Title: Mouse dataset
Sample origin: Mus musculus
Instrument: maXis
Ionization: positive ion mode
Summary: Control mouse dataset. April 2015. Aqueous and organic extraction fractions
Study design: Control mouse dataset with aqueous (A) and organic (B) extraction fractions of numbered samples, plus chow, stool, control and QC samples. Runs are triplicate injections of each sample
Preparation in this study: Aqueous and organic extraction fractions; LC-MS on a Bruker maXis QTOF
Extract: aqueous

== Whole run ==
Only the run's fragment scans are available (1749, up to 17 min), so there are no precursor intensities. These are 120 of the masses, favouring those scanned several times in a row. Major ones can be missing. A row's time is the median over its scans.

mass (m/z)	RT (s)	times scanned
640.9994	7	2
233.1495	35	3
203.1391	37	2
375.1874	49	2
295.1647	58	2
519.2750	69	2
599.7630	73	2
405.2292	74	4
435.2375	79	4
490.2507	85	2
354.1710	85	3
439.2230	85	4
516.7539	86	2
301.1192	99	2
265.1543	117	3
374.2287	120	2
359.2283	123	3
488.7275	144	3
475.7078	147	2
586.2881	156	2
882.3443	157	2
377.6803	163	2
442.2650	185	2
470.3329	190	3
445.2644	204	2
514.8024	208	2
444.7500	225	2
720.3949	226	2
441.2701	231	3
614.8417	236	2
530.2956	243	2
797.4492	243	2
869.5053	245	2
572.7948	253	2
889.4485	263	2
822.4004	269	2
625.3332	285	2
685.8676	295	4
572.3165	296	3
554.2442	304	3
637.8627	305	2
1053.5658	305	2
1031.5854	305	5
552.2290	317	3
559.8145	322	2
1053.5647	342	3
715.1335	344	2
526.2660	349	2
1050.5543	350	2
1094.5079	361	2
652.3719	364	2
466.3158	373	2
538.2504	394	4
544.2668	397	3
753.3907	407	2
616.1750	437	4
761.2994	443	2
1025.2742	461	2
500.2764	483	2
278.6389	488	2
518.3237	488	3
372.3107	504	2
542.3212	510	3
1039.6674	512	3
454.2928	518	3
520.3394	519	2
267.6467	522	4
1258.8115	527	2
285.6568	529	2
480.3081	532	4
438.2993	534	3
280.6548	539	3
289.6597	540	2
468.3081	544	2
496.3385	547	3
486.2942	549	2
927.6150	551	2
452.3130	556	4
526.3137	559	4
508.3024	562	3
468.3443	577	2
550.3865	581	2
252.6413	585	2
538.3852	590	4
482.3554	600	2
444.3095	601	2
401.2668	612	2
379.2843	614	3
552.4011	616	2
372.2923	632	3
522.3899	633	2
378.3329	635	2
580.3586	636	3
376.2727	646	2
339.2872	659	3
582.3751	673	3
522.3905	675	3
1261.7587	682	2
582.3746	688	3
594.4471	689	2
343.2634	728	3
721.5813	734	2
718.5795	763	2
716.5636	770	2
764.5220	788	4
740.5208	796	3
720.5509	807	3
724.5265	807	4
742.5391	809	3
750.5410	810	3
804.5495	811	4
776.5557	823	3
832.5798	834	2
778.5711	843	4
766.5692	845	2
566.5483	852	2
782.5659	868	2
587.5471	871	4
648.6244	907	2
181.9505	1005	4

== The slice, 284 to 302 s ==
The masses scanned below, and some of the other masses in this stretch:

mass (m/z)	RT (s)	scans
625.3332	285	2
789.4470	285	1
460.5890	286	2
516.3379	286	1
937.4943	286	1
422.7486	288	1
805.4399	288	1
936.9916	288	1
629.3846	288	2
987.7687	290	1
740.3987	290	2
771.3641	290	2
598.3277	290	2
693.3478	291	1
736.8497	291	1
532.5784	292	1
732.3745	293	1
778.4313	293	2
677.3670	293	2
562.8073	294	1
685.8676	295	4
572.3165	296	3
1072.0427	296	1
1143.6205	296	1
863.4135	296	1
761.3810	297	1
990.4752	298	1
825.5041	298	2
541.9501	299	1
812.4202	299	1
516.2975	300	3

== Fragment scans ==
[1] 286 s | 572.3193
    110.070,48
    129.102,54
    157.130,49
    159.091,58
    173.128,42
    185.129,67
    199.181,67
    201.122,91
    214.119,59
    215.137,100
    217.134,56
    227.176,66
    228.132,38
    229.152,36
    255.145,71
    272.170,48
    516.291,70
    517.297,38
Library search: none. No confident formula. Small ions: 159.091 C10H11N2+.

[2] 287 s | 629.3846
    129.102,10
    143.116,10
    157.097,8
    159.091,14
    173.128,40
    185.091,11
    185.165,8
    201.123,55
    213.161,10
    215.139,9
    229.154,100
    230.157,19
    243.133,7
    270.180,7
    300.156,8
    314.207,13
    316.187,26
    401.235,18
Likely formula C29H52N6O9 ([M+H]+, ion C29H53N6O9+). Estimated probability 0.71.
Peak formulas, by exact mass: 401.235 C13H33N6O8+; 316.187 C14H26N3O5+; 314.207 C15H28N3O4+; 300.156 C13H22N3O5+; 270.180 C13H24N3O3+; 229.154 C11H21N2O3+; 215.139 C10H19N2O3+; 201.123 C9H17N2O3+; 185.165 C10H21N2O+; 185.091 C8H13N2O3+; 173.128 C8H17N2O2+; 159.091 C10H11N2+; 157.097 C7H13N2O2+

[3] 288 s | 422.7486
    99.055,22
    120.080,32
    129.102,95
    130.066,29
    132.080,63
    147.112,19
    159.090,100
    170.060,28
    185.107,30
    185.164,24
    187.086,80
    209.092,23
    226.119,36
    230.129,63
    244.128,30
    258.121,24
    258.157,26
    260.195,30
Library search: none. No confident formula. Small ions: 147.112 C6H15N2O2+, 132.080 C9H10N+, 130.066 C9H8N+, 99.055 C4H7N2O+.

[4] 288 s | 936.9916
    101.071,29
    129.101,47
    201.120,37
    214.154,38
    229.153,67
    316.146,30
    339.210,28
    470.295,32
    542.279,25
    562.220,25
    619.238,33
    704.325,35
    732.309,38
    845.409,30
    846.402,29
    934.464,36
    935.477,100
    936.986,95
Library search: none. No confident formula. Small ions: 101.071 C4H9N2O+.

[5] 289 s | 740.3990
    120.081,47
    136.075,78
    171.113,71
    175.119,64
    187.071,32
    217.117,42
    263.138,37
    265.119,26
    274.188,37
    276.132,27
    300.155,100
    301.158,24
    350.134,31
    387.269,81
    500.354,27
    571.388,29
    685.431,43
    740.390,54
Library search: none. No confident formula.

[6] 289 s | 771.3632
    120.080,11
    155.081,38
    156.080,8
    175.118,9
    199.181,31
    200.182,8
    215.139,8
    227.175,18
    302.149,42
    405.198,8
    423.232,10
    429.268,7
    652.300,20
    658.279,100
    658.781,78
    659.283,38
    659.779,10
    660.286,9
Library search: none. No confident formula. Small ions: 156.080 C11H10N+.

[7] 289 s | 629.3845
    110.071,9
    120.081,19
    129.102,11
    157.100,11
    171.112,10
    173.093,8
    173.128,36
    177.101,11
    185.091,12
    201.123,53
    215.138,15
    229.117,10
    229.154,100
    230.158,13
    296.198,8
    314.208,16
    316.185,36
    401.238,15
Likely formula C29H52N6O9 ([M+H]+, ion C29H53N6O9+). Estimated probability 0.71.
Peak formulas, by exact mass: 401.238 C18H33N4O6+; 316.185 C14H26N3O5+; 229.154 C11H21N2O3+; 229.117 C10H17N2O4+; 215.138 C10H19N2O3+; 201.123 C9H17N2O3+; 177.101 C10H13N2O+; 173.128 C8H17N2O2+; 171.112 C8H15N2O2+; 110.071 C5H8N3+

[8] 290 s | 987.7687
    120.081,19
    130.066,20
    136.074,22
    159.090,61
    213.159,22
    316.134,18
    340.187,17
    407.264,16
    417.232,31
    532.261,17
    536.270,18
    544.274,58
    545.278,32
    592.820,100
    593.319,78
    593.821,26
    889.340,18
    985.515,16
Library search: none. No confident formula. Small ions: 130.066 C9H8N+.

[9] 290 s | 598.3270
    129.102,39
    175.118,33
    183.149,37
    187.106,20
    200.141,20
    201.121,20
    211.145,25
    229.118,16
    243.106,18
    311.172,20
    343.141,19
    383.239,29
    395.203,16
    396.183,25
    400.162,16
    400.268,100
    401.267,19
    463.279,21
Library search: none. No confident formula.

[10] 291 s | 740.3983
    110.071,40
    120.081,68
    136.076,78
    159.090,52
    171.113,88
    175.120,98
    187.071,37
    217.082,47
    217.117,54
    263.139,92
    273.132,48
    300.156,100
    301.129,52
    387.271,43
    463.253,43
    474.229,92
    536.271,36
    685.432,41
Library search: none. No confident formula. Small ions: 136.076 C8H10NO+.

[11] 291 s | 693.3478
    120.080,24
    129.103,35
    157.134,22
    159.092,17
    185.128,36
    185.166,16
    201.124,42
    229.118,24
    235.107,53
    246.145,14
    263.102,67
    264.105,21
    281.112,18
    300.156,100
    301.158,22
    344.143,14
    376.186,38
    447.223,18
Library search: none. No confident formula. Small ions: 157.134 C8H17N2O+.

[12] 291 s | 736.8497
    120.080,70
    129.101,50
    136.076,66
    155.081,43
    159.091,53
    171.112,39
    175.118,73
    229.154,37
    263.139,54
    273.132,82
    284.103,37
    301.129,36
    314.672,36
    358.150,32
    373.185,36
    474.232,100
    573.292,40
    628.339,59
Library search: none. No confident formula. Small ions: 159.091 C10H11N2+, 136.076 C8H10NO+.

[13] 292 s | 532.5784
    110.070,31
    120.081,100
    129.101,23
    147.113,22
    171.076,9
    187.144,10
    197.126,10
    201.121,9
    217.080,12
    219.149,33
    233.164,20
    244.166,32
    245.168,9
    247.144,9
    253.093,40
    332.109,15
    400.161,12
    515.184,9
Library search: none. No confident formula. Small ions: 147.113 C6H15N2O2+, 110.070 C5H8N3+.

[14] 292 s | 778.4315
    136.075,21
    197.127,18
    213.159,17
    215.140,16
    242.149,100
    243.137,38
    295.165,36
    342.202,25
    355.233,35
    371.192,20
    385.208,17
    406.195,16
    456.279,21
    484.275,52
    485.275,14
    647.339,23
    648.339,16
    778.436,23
Likely formula C37H59N7O11 ([M+H]+, ion C37H60N7O11+). This scan alone may not settle the call. Estimated probability 0.86.
Peak formulas, by exact mass: 778.436 C37H60N7O11+ (precursor); 243.137 C16H19O2+; 242.149 C11H20N3O3+; 215.140 C10H19N2O3+; 213.159 C11H21N2O2+; 136.075 C8H10NO+

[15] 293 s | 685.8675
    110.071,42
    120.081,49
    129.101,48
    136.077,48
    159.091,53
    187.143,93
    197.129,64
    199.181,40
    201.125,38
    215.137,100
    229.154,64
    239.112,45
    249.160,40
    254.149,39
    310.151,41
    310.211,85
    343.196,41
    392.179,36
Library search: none. No confident formula. Small ions: 159.091 C10H11N2+, 110.071 C5H8N3+.

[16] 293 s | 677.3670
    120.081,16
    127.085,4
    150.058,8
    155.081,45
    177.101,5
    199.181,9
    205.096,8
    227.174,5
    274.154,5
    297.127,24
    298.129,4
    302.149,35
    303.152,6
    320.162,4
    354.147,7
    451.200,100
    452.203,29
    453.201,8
Likely formula C33H52N6O7S ([M+H]+, ion C33H53N6O7S+). Estimated probability 0.90. Likely class: Polypeptides.
Peak formulas, by exact mass: 453.201 C25H29N2O6+; 451.200 C21H31N4O5S+; 274.154 C15H20N3O2+; 227.174 C12H23N2O2+; 205.096 C11H13N2O2+; 199.181 C11H23N2O+; 177.101 C10H13N2O+; 155.081 C7H11N2O2+; 150.058 C5H12NO2S+

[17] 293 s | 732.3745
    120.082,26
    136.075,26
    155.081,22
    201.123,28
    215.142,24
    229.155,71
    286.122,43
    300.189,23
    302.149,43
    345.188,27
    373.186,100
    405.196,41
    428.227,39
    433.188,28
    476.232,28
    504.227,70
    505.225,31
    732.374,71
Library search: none. No confident formula.

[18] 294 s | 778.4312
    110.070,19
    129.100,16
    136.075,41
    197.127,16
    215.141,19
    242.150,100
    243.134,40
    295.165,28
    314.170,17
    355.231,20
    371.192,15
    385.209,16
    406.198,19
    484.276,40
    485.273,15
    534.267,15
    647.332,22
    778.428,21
Likely formula C37H59N7O11 ([M+H]+, ion C37H60N7O11+). Estimated probability 0.87.
Peak formulas, by exact mass: 778.428 C37H60N7O11+ (precursor); 242.150 C11H20N3O3+; 215.141 C13H17N3+•; 197.127 C8H15N5O+•; 136.075 C8H10NO+

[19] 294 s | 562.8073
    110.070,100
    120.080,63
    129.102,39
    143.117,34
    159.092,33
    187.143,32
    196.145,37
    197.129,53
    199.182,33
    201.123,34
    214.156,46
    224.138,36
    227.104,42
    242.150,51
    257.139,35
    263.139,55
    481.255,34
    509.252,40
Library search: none. No confident formula. Small ions: 110.070 C5H8N3+.

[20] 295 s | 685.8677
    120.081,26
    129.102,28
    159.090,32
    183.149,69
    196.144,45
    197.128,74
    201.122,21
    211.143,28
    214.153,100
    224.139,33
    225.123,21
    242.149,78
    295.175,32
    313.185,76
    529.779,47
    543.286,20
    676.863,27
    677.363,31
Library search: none. No confident formula.

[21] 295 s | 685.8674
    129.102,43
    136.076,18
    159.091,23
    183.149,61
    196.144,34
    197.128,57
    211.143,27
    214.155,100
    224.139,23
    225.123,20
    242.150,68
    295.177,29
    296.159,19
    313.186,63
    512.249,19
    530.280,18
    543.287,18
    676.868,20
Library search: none. No confident formula. Small ions: 159.091 C10H11N2+, 136.076 C8H10NO+.

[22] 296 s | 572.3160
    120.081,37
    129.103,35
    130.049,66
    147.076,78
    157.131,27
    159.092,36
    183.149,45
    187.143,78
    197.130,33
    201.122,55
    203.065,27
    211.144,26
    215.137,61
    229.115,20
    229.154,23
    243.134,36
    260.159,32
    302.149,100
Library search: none. Ranked ion formulas (unconfirmed): C27H46N3O10+, score 0.10. Small ions: 130.049 C5H8NO3+.

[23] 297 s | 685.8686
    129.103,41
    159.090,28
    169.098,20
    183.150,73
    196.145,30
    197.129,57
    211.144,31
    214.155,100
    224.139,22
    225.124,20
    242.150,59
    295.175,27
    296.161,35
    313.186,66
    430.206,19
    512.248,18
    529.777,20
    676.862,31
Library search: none. No confident formula.

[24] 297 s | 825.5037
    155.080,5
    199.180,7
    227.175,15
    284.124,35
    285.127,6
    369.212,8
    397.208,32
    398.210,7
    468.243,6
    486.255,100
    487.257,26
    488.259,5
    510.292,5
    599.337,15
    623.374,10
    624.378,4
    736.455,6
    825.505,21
Best ion formula, uncertain: C39H69N8O11+. Estimated probability 0.76.
Peak formulas, by exact mass: 825.505 C39H69N8O11+ (precursor); 736.455 C36H62N7O9+ loss of C3H7NO2; 486.255 C21H36N5O8+; 227.175 C12H23N2O2+; 199.180 C11H23N2O+; 155.080 C7H11N2O2+

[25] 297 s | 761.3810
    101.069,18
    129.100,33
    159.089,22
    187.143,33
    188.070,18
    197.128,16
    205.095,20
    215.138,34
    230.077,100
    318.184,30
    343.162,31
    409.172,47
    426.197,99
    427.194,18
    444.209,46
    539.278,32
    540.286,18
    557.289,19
Best ion formula, uncertain: C35H53N8O11+. Estimated probability 0.53.
Ranked candidates for C35H52N8O11 [M+H]+: 0.08 CC(C)CC(NC(=O)C(N)CCC(=O)O)C(=O)NC(CC(=O)O)C(=O)NC(CCCCN)C(=O)NC(Cc1c[nH]c2ccccc12)C(=O)NC(C)C(=O)O; 0.05 CCC(C)C(NC(=O)C(NC(=O)C(CC(=O)O)NC(=O)C(N)CC(N)=O)C(C)O)C(=O)NC(Cc1c[nH]c2ccccc12)C(=O)NC(CC(C)C)C(=O)O (in silico); 0.87 something else
Peak formulas, by exact mass: 318.184 C22H24NO+; 215.138 C10H19N2O3+; 197.128 C10H17N2O2+; 188.070 C11H10NO2+; 187.143 C9H19N2O2+

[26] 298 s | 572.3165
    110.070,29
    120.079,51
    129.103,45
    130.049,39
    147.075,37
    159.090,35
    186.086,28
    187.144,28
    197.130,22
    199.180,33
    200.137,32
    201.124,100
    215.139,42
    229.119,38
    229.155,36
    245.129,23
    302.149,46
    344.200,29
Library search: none. No confident formula. Small ions: 147.075 C5H11N2O3+, 130.049 C5H8NO3+.

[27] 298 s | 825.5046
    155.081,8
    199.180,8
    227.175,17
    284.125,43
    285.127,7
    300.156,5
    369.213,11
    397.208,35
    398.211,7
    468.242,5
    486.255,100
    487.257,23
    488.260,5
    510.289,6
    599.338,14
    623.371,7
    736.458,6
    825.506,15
Best ion formula, uncertain: C39H69N8O11+. Estimated probability 0.76.
Peak formulas, by exact mass: 825.506 C39H69N8O11+ (precursor); 736.458 C36H62N7O9+ loss of C3H7NO2; 486.255 C21H36N5O8+; 227.175 C12H23N2O2+; 199.180 C11H23N2O+; 155.081 C7H11N2O2+

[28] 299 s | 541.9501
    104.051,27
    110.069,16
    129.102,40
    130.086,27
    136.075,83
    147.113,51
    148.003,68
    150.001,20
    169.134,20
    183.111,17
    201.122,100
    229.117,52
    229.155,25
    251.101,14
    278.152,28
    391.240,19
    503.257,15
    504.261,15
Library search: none. No confident formula. Small ions: 169.134 C9H17N2O+.

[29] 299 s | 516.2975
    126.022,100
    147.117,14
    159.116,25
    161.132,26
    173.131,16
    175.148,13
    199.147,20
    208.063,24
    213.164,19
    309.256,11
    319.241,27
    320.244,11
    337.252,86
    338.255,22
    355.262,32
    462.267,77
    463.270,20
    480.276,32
Likely formula C26H45NO7S ([M+H]+, ion C26H46NO7S+). Estimated probability 0.99. Likely class: Steroids and steroid derivatives.
Peak formulas, by exact mass: 480.276 C26H42NO5S+ loss of 2 H2O; 462.267 C26H40NO4S+ loss of 3 H2O; 355.262 C24H35O2+; 337.252 C24H33O+; 319.241 C24H31+; 309.256 C23H33+; 213.164 C16H21+; 208.063 C7H14NO4S+; 199.147 C15H19+; 175.148 C13H19+; 173.131 C13H17+; 161.132 C12H17+; 159.116 C12H15+; 147.117 C11H15+; 126.022 C2H8NO3S+

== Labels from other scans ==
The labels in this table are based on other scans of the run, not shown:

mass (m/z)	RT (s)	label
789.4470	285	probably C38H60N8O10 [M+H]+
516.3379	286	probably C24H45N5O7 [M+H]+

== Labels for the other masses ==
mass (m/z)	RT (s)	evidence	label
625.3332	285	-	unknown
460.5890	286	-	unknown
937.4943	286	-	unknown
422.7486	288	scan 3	unknown
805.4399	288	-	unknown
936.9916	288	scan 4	unknown
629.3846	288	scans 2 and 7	probably C29H52N6O9 [M+H]+
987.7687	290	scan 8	unknown
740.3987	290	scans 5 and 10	unknown
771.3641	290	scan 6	unknown
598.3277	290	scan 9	unknown
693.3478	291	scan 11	unknown
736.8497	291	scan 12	unknown
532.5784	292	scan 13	unknown
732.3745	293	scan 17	unknown
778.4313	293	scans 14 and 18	probably C37H59N7O11 [M+H]+
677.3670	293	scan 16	probably C33H52N6O7S [M+H]+
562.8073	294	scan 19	unknown
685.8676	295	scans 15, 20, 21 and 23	unknown
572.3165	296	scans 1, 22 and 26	unknown
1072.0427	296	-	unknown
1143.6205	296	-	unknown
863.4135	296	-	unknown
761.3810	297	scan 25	tentatively C35H53N8O11+
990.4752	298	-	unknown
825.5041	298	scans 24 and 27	tentatively C39H69N8O11+
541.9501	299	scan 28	unknown
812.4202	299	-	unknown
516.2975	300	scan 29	probably C26H45NO7S [M+H]+